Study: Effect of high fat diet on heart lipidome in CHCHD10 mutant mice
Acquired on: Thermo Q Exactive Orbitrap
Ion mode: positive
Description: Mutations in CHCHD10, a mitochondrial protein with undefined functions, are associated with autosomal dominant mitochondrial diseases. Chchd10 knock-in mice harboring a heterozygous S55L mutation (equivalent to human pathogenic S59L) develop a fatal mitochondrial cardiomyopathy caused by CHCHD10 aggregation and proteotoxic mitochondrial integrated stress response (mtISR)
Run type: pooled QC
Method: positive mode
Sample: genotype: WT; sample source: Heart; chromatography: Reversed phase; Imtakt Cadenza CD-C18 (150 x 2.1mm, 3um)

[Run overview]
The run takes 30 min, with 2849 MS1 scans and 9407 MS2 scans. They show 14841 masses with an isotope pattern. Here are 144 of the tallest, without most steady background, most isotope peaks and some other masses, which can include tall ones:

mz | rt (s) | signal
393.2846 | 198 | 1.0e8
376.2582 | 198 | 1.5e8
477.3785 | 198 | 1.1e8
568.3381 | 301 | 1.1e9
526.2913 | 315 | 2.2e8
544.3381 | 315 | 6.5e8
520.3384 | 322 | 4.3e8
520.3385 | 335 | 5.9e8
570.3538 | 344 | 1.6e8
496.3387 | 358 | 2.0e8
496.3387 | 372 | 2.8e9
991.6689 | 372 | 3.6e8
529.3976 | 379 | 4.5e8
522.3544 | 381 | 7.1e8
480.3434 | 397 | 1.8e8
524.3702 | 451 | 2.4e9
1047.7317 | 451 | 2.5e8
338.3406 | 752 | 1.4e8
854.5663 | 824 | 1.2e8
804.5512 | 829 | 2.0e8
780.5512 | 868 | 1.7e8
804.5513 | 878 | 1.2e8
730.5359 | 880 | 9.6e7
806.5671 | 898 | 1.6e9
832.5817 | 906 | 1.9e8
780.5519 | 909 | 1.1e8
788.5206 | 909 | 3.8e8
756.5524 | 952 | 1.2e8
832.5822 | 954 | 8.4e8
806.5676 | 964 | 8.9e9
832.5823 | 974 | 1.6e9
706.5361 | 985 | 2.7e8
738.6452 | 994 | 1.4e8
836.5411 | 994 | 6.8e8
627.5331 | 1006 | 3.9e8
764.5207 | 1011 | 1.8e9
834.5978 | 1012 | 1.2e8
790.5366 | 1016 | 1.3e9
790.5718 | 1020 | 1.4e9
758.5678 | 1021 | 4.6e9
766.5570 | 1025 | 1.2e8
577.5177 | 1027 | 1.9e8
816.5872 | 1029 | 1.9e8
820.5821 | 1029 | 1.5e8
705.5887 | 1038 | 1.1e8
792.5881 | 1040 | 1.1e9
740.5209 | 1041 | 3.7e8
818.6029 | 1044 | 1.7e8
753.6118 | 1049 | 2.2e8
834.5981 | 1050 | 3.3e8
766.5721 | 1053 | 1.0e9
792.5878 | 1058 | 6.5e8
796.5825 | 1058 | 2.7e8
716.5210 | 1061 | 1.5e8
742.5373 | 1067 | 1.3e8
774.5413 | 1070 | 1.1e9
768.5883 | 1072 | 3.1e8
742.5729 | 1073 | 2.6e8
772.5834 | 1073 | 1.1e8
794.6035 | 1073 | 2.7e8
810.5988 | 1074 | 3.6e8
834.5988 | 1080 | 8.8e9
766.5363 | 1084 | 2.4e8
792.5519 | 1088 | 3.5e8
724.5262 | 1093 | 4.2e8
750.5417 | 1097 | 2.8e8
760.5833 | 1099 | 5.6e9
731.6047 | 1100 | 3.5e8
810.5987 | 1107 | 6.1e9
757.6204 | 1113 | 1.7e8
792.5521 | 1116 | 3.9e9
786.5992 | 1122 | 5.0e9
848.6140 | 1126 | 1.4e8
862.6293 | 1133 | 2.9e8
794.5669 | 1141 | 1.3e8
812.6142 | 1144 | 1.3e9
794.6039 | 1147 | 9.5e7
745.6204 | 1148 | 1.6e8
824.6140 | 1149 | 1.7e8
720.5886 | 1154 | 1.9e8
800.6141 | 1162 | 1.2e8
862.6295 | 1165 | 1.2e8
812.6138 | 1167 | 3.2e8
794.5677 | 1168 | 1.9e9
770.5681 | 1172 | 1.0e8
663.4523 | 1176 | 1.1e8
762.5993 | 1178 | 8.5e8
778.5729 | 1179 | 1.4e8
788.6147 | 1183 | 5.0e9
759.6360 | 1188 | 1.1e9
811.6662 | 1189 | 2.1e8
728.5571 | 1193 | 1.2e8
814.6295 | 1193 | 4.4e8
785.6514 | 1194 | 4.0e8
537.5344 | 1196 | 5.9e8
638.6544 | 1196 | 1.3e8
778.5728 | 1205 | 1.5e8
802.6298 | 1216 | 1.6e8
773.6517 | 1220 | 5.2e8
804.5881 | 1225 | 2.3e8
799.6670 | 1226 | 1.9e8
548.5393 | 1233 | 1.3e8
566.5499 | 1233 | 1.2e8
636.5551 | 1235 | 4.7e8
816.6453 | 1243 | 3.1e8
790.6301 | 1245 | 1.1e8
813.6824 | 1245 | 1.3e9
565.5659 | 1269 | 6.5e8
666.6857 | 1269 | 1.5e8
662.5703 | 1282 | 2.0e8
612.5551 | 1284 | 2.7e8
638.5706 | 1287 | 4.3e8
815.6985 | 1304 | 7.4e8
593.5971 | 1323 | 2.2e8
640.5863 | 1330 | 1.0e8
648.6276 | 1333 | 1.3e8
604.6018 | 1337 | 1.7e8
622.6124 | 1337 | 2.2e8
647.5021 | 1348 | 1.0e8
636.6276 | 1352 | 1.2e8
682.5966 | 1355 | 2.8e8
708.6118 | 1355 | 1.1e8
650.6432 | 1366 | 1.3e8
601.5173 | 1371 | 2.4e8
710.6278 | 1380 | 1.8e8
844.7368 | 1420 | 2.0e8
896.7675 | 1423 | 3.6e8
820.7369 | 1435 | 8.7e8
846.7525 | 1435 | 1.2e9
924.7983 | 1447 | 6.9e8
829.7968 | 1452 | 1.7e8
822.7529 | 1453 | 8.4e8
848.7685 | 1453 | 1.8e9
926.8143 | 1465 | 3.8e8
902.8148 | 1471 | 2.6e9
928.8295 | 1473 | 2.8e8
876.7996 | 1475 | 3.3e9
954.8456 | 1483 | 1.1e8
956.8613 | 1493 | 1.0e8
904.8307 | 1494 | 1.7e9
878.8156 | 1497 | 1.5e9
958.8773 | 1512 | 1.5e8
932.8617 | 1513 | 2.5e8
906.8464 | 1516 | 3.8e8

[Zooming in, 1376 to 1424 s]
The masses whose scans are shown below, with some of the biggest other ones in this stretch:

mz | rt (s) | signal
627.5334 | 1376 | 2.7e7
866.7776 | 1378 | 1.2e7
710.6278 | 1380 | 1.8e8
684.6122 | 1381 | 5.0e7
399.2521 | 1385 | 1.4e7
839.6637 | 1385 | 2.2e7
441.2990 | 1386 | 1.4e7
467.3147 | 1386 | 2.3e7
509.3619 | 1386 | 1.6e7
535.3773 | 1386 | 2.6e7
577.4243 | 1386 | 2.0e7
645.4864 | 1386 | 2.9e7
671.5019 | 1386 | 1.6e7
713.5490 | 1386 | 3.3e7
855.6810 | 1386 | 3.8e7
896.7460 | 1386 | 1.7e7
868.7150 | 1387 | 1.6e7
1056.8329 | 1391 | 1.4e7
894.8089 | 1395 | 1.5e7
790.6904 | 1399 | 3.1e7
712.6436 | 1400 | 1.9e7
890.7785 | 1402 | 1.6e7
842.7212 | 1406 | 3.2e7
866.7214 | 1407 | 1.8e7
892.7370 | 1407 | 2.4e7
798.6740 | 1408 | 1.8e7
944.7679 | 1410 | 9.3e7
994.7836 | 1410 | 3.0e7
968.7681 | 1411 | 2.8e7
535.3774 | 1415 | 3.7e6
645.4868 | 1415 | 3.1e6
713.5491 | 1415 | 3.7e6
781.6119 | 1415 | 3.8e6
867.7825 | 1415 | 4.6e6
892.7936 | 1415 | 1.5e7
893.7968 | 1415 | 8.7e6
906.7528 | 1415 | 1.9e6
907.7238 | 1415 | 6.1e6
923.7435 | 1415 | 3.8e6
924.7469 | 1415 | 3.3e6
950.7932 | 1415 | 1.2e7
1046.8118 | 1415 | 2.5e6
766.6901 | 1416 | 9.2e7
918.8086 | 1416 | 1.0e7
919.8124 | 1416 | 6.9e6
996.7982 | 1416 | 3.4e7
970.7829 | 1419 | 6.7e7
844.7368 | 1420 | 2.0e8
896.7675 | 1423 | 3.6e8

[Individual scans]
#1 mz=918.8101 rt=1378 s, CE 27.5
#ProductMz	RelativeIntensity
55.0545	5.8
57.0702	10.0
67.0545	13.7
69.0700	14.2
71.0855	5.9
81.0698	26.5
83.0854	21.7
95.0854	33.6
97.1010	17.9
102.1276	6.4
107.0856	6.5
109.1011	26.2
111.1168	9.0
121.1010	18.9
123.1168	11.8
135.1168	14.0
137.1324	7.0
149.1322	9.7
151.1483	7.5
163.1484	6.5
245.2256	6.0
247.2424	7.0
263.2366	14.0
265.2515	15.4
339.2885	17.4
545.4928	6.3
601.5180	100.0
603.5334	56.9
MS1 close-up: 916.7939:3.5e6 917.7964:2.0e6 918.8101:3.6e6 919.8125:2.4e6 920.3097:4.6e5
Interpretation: Tentative composition C57H108NO7+.
Peak formulas, by exact mass: 603.5334 C39H71O4+; 601.5180 C39H69O4+; 545.4928 C36H65O3+; 339.2885 C21H39O3+; 265.2515 C18H33O+; 263.2366 C18H31O+; 247.2424 C18H31+; 245.2256 C18H29+; 163.1484 C12H19+; 151.1483 C11H19+; 149.1322 C11H17+; 137.1324 C10H17+; 135.1168 C10H15+; 123.1168 C9H15+; 121.1010 C9H13+; 111.1168 C8H15+; 109.1011 C8H13+; 107.0856 C8H11+; 97.1010 C7H13+; 95.0854 C7H11+; 83.0854 C6H11+; 81.0698 C6H9+; 71.0855 C5H11+; 69.0700 C5H9+; 67.0545 C5H7+; 57.0702 C4H9+; 55.0545 C4H7+

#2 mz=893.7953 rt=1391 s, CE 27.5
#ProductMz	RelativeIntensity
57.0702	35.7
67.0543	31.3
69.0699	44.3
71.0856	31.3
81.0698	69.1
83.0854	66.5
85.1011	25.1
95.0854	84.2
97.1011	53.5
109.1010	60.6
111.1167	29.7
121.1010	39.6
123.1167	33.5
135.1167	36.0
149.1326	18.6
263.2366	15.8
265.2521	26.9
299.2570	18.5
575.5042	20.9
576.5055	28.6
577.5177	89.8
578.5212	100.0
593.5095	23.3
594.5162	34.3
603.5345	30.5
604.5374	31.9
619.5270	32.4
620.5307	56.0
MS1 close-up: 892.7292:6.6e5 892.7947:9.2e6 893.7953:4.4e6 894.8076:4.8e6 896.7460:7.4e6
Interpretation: Low-mass fragments fit 149.1326 C11H17+, 135.1167 C10H15+, 123.1167 C9H15+, 121.1010 C9H13+, 111.1167 C8H15+, 109.1010 C8H13+, 97.1011 C7H13+, 95.0854 C7H11+, 85.1011 C6H13+, 83.0854 C6H11+, 81.0698 C6H9+, 71.0856 C5H11+, 69.0699 C5H9+, 67.0543 C5H7+, 57.0702 C4H9+. No formula scored well. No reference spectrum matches.

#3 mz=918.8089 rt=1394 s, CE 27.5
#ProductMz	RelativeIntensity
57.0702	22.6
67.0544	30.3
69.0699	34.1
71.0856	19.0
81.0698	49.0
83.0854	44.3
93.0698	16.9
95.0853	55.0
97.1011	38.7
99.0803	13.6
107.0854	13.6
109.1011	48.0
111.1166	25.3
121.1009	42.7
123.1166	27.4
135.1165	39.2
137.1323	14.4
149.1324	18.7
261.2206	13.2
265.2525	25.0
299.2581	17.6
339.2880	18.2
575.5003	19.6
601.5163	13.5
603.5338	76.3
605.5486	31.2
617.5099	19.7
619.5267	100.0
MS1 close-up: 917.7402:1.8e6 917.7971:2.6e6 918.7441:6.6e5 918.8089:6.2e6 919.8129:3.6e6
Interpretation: Tentative composition C57H108NO7+.
Peak formulas, by exact mass: 619.5267 C39H71O5+; 605.5486 C39H73O4+; 603.5338 C39H71O4+; 601.5163 C39H69O4+; 339.2880 C21H39O3+; 299.2581 C18H35O3+; 265.2525 C18H33O+; 261.2206 C18H29O+; 149.1324 C11H17+; 137.1323 C10H17+; 135.1165 C10H15+; 123.1166 C9H15+; 121.1009 C9H13+; 111.1166 C8H15+; 109.1011 C8H13+; 107.0854 C8H11+; 99.0803 C6H11O+; 97.1011 C7H13+; 95.0853 C7H11+; 93.0698 C7H9+; 83.0854 C6H11+; 81.0698 C6H9+; 71.0856 C5H11+; 69.0699 C5H9+; 67.0544 C5H7+; 57.0702 C4H9+

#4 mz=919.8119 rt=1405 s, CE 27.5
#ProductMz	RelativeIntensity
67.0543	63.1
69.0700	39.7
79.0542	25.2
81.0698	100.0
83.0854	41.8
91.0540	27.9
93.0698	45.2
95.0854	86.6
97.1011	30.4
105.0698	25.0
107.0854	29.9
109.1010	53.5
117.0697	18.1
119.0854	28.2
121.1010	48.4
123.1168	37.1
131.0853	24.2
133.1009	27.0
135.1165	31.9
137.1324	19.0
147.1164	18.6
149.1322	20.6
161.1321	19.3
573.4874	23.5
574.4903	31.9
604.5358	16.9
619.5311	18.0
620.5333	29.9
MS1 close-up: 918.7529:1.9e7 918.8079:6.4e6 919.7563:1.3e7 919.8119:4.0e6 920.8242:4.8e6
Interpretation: Tentative composition C57H108NO7+. The spectrum may be mixed.

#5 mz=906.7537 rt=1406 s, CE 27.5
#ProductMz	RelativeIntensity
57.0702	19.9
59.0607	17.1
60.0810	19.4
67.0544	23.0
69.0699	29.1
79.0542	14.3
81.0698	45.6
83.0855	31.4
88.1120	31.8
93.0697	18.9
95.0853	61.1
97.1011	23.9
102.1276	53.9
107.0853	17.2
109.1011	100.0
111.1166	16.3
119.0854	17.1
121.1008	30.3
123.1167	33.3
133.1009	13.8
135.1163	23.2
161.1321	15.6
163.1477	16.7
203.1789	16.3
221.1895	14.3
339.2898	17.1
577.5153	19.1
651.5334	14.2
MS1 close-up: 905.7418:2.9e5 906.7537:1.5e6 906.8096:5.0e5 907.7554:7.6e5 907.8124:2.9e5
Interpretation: Tentative composition C58H100NO6+. Likely class: Glycerolipids.
Peak formulas, by exact mass: 651.5334 C43H71O4+; 339.2898 C21H39O3+; 221.1895 C15H25O+; 203.1789 C15H23+; 163.1477 C12H19+; 161.1321 C12H17+; 135.1163 C10H15+; 133.1009 C10H13+; 123.1167 C9H15+; 121.1008 C9H13+; 119.0854 C9H11+; 111.1166 C8H15+; 109.1011 C8H13+; 107.0853 C8H11+; 97.1011 C7H13+; 95.0853 C7H11+; 93.0697 C7H9+; 83.0855 C6H11+; 81.0698 C6H9+; 79.0542 C6H7+; 69.0699 C5H9+; 67.0544 C5H7+; 57.0702 C4H9+

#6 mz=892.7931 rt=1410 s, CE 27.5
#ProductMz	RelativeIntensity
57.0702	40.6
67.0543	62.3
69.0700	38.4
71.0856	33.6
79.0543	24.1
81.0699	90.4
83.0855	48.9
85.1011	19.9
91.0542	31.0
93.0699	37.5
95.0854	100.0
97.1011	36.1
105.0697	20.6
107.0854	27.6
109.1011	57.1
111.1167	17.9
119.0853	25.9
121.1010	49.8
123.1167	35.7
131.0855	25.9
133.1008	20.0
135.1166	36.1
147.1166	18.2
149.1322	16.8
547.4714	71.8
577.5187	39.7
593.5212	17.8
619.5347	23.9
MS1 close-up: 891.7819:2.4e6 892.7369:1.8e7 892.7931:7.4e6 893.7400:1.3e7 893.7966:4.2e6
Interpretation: Tentative composition C55H106NO7+. The spectrum may be mixed.
Peak formulas, by exact mass: 577.5187 C37H69O4+; 547.4714 C35H63O4+; 149.1322 C11H17+; 147.1166 C11H15+; 135.1166 C10H15+; 133.1008 C10H13+; 131.0855 C10H11+; 123.1167 C9H15+; 121.1010 C9H13+; 119.0853 C9H11+; 111.1167 C8H15+; 109.1011 C8H13+; 107.0854 C8H11+; 105.0697 C8H9+; 97.1011 C7H13+; 95.0854 C7H11+; 93.0699 C7H9+; 91.0542 C7H7+; 85.1011 C6H13+; 83.0855 C6H11+; 81.0699 C6H9+; 79.0543 C6H7+; 71.0856 C5H11+; 69.0700 C5H9+; 67.0543 C5H7+; 57.0702 C4H9+

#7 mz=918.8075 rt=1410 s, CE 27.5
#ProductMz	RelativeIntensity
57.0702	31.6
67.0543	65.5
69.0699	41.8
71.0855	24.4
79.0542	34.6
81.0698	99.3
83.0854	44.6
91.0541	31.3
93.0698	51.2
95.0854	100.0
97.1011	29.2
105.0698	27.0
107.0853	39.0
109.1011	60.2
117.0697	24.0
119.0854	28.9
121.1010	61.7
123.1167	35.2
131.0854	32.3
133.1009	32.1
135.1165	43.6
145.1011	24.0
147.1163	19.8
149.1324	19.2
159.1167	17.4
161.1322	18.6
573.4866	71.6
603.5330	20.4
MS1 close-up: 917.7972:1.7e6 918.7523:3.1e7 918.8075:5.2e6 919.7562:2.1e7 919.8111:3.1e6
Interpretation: Likely formula C57H104O7 ([M+NH4]+, ion C57H108NO7+). The spectrum may be mixed.
Peak formulas, by exact mass: 603.5330 C39H71O4+; 573.4866 C37H65O4+; 161.1322 C12H17+; 159.1167 C12H15+; 149.1324 C11H17+; 147.1163 C11H15+; 145.1011 C11H13+; 135.1165 C10H15+; 133.1009 C10H13+; 131.0854 C10H11+; 123.1167 C9H15+; 121.1010 C9H13+; 119.0854 C9H11+; 117.0697 C9H9+; 109.1011 C8H13+; 107.0853 C8H11+; 105.0698 C8H9+; 97.1011 C7H13+; 95.0854 C7H11+; 93.0698 C7H9+; 91.0541 C7H7+; 83.0854 C6H11+; 81.0698 C6H9+; 79.0542 C6H7+; 71.0855 C5H11+; 69.0699 C5H9+; 67.0543 C5H7+; 57.0702 C4H9+

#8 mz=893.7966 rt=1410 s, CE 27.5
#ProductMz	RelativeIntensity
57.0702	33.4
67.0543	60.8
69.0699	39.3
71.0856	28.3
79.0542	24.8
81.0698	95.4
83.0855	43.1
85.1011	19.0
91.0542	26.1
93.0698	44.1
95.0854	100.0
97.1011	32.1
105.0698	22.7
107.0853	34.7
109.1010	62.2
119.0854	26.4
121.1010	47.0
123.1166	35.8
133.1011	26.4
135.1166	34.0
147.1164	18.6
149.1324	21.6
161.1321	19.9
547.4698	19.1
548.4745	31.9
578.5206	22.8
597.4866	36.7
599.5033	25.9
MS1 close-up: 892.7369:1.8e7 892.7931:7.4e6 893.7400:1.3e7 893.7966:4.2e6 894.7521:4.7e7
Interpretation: Tentative composition C55H106NO7+. The spectrum may be mixed.

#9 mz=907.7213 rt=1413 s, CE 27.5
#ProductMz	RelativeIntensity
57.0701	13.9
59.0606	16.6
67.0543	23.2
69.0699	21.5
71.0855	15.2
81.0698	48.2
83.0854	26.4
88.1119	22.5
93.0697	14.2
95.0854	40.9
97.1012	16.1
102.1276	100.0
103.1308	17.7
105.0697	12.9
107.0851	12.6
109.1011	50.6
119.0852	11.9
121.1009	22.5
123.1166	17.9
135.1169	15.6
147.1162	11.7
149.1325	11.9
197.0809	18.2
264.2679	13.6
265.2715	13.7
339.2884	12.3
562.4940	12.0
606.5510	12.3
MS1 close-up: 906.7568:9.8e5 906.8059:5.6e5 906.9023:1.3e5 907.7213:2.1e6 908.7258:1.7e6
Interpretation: Low-mass fragments fit 149.1325 C11H17+, 147.1162 C11H15+, 135.1169 C10H15+, 123.1166 C9H15+, 121.1009 C9H13+, 119.0852 C9H11+, 109.1011 C8H13+, 107.0851 C8H11+, 105.0697 C8H9+, 102.1276 C6H16N+, 97.1012 C7H13+, 95.0854 C7H11+, 93.0697 C7H9+, 88.1119 C5H14N+, 83.0854 C6H11+, 81.0698 C6H9+, 71.0855 C5H11+, 69.0699 C5H9+, 67.0543 C5H7+, 59.0606 C2H7N2+, 57.0701 C4H9+. No formula scored well. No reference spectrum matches.

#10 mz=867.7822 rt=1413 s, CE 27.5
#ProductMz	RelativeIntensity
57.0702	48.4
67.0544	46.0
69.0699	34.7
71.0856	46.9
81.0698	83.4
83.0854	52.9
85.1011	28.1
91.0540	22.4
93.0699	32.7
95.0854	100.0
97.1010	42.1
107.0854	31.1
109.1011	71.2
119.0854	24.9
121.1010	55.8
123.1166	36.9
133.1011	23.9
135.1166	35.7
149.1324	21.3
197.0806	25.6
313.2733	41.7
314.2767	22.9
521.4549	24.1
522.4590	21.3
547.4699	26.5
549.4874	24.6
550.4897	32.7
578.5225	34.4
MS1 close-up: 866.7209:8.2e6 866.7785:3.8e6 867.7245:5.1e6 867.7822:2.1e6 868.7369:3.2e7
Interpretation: Low-mass fragments fit 149.1324 C11H17+, 135.1166 C10H15+, 133.1011 C10H13+, 123.1166 C9H15+, 121.1010 C9H13+, 119.0854 C9H11+, 109.1011 C8H13+, 107.0854 C8H11+, 97.1010 C7H13+, 95.0854 C7H11+, 93.0699 C7H9+, 91.0540 C7H7+, 85.1011 C6H13+, 83.0854 C6H11+, 81.0698 C6H9+, 71.0856 C5H11+, 69.0699 C5H9+, 67.0544 C5H7+, 57.0702 C4H9+. Commonly read as 91.0540 (benzyl or tropylium), though other structures fit. No formula scored well. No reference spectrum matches. The spectrum may be mixed.

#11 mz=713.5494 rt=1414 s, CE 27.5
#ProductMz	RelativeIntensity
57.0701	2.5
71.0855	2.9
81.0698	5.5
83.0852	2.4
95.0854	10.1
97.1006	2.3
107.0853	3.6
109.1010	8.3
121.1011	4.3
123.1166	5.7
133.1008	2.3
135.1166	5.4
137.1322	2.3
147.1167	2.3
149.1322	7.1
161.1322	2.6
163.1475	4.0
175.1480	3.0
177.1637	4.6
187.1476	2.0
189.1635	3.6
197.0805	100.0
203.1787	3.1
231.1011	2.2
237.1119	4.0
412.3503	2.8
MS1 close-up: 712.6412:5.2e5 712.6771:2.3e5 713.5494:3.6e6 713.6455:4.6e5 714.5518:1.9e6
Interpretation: Tentative composition C48H73O4+.
Peak formulas, by exact mass: 237.1119 C13H17O4+; 197.0805 C10H13O4+; 177.1637 C13H21+; 149.1322 C11H17+; 135.1166 C10H15+; 123.1166 C9H15+; 121.1011 C9H13+; 109.1010 C8H13+; 95.0854 C7H11+; 81.0698 C6H9+

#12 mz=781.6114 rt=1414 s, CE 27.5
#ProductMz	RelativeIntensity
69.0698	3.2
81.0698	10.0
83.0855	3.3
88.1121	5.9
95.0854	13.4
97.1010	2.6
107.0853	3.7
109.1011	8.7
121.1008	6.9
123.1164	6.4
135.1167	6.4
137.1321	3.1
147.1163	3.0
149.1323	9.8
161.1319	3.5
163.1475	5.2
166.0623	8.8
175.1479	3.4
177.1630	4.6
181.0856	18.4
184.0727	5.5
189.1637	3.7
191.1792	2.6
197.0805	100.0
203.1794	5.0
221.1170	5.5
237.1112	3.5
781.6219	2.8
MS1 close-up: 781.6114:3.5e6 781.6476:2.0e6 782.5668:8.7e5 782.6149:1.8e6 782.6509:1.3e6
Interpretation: Low-mass fragments fit 163.1475 C12H19+, 149.1323 C11H17+, 135.1167 C10H15+, 123.1164 C9H15+, 121.1008 C9H13+, 109.1011 C8H13+, 95.0854 C7H11+, 88.1121 C5H14N+, 81.0698 C6H9+. No formula scored well. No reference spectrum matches.

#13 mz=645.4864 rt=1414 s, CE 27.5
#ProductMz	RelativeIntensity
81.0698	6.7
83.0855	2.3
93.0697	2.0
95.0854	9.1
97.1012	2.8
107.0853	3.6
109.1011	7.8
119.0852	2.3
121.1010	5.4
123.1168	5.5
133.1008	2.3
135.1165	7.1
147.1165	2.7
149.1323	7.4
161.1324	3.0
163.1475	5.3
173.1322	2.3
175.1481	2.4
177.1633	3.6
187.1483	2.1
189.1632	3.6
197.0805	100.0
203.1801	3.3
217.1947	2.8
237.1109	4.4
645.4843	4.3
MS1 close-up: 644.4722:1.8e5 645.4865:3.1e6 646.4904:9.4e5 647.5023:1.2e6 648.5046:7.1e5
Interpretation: Tentative formulas, best first: C43H65O4+ 0.76. Top candidate: [M+H]+ of C43H64O4. If C43H65O4+: assigned ions: 237.1109 C13H17O4+, 197.0805 C10H13O4+, 163.1475 C12H19+, 149.1323 C11H17+, 135.1165 C10H15+, 123.1168 C9H15+, 121.1010 C9H13+, 109.1011 C8H13+, 95.0854 C7H11+, 81.0698 C6H9+. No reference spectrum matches.

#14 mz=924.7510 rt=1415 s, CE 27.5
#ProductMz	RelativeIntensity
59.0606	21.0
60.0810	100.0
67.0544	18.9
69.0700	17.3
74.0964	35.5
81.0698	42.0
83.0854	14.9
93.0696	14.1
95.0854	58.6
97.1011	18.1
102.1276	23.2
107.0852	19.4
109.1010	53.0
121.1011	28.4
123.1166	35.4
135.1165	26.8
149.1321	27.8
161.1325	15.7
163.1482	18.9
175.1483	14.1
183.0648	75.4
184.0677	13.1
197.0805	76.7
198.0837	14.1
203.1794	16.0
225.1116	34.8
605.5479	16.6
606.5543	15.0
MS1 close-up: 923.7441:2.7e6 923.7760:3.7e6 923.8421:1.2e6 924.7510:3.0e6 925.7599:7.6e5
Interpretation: Low-mass fragments fit 163.1482 C12H19+, 161.1325 C12H17+, 149.1321 C11H17+, 135.1165 C10H15+, 123.1166 C9H15+, 121.1011 C9H13+, 109.1010 C8H13+, 107.0852 C8H11+, 102.1276 C6H16N+, 97.1011 C7H13+, 95.0854 C7H11+, 93.0696 C7H9+, 83.0854 C6H11+, 81.0698 C6H9+, 74.0964 C4H12N+, 69.0700 C5H9+, 67.0544 C5H7+, 60.0810 C3H10N+, 59.0606 C2H7N2+. No formula scored well. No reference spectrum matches.

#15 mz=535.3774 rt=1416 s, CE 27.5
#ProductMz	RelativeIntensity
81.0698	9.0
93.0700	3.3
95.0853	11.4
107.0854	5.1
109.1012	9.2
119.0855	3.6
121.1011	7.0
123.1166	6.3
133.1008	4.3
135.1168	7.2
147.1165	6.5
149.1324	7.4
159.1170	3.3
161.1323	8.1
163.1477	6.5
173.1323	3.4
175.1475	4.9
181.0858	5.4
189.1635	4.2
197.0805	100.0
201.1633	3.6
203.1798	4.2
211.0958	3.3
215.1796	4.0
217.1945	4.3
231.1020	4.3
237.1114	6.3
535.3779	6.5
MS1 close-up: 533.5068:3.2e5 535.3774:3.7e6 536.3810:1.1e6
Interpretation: Tentative composition C35H51O4+.
Peak formulas, by exact mass: 535.3779 C35H51O4+ precursor; 237.1114 C13H17O4+; 231.1020 C14H15O3+; 217.1945 C16H25+; 215.1796 C16H23+; 203.1798 C15H23+; 197.0805 C10H13O4+; 189.1635 C14H21+; 181.0858 C10H13O3+; 175.1475 C13H19+; 163.1477 C12H19+; 161.1323 C12H17+; 149.1324 C11H17+; 147.1165 C11H15+; 135.1168 C10H15+; 133.1008 C10H13+; 123.1166 C9H15+; 121.1011 C9H13+; 109.1012 C8H13+; 107.0854 C8H11+; 95.0853 C7H11+; 81.0698 C6H9+

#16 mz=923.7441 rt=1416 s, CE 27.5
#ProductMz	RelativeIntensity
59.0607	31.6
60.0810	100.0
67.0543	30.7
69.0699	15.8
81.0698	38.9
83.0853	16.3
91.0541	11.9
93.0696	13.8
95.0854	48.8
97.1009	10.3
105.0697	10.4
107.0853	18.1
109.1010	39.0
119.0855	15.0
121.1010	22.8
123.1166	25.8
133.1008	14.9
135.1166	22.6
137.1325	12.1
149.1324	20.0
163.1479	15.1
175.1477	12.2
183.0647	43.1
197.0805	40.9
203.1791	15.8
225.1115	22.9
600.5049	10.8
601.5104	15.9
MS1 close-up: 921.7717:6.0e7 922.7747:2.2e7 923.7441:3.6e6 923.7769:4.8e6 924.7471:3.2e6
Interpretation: The ion is C57H104KO6+. Likely class: Glycerolipids. This ion alone may not settle the call. The spectrum may be mixed.
Peak formulas, by exact mass: 601.5104 C41H70K+; 225.1115 C12H17O4+; 203.1791 C15H23+; 197.0805 C10H13O4+; 183.0647 C9H11O4+; 175.1477 C13H19+; 163.1479 C12H19+; 149.1324 C11H17+; 137.1325 C10H17+; 135.1166 C10H15+; 133.1008 C10H13+; 123.1166 C9H15+; 121.1010 C9H13+; 119.0855 C9H11+; 109.1010 C8H13+; 107.0853 C8H11+; 105.0697 C8H9+; 97.1009 C7H13+; 95.0854 C7H11+; 93.0696 C7H9+; 91.0541 C7H7+; 83.0853 C6H11+; 81.0698 C6H9+; 69.0699 C5H9+; 67.0543 C5H7+

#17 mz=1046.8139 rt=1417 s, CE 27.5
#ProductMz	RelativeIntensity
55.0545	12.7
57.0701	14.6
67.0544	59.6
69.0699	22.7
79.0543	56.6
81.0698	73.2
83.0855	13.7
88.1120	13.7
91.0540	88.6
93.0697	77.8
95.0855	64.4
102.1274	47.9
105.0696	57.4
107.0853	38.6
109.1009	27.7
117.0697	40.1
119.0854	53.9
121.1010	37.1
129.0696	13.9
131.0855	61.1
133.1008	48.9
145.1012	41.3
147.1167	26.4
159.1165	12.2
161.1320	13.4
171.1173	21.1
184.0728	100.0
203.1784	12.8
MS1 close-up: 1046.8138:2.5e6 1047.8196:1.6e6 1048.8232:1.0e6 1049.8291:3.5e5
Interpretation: Low-mass fragments fit 161.1320 C12H17+, 159.1165 C12H15+, 147.1167 C11H15+, 145.1012 C11H13+, 133.1008 C10H13+, 131.0855 C10H11+, 129.0696 C10H9+, 121.1010 C9H13+, 119.0854 C9H11+, 117.0697 C9H9+, 109.1009 C8H13+, 107.0853 C8H11+, 105.0696 C8H9+, 102.1274 C6H16N+, 95.0855 C7H11+, 93.0697 C7H9+, 91.0540 C7H7+, 88.1120 C5H14N+, 83.0855 C6H11+, 81.0698 C6H9+, 79.0543 C6H7+, 69.0699 C5H9+, 67.0544 C5H7+, 57.0701 C4H9+, 55.0545 C4H7+. Commonly read as 91.0540 (benzyl or tropylium), though other structures fit. No formula scored well. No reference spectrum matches.

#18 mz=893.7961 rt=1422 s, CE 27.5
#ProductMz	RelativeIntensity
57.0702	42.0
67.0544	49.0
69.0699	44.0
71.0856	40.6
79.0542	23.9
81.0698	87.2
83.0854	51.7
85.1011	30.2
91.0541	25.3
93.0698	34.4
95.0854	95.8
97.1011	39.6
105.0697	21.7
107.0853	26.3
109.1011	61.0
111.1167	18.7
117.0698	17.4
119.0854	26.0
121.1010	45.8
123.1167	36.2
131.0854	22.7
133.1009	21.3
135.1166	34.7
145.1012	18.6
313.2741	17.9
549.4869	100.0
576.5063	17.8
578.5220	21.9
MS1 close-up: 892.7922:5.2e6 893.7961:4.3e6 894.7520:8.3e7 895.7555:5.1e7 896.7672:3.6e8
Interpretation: Tentative composition C55H106NO7+.

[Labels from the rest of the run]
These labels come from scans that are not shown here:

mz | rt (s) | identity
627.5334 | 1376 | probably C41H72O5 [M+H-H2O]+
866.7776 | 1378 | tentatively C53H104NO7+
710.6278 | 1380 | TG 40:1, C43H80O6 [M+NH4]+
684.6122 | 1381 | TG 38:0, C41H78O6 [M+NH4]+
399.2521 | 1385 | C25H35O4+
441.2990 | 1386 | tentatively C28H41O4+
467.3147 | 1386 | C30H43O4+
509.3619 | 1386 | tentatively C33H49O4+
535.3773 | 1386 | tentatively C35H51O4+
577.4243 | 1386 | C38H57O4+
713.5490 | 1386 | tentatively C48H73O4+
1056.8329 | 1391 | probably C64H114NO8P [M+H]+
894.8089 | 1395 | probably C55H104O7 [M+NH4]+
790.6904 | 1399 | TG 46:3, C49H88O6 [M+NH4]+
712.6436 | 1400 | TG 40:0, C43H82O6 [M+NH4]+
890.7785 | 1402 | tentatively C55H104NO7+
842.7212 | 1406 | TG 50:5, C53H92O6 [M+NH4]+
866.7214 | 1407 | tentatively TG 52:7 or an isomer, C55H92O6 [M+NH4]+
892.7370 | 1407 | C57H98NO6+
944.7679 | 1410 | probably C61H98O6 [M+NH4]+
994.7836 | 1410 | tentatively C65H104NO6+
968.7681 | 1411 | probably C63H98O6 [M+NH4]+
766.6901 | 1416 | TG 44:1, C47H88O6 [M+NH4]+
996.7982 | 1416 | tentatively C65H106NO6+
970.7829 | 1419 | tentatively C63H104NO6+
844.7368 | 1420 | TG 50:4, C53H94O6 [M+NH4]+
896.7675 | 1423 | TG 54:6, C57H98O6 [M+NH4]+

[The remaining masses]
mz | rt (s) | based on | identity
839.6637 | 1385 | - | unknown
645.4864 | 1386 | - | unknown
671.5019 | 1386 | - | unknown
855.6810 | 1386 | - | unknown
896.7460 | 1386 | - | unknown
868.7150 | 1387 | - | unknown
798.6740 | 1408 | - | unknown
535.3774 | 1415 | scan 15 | tentatively C35H51O4+
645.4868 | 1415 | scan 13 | unknown
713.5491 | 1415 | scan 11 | tentatively C48H73O4+
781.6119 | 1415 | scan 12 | unknown
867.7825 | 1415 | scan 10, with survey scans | probably an isotope peak of 866.7776
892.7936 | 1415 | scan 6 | tentatively C55H106NO7+ (the spectrum may be mixed)
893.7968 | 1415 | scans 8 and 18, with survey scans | probably an isotope peak of 892.7936
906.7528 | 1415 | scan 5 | tentatively C58H100NO6+
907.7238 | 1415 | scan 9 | unknown
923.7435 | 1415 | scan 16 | probably C57H104KO6+ (the spectrum may be mixed)
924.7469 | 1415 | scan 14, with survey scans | probably an isotope peak of 923.7435
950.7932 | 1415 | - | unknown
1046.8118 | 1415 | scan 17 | unknown
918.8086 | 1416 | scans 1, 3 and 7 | probably C57H104O7 [M+NH4]+ (the spectrum may be mixed)
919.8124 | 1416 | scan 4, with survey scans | probably an isotope peak of 918.8086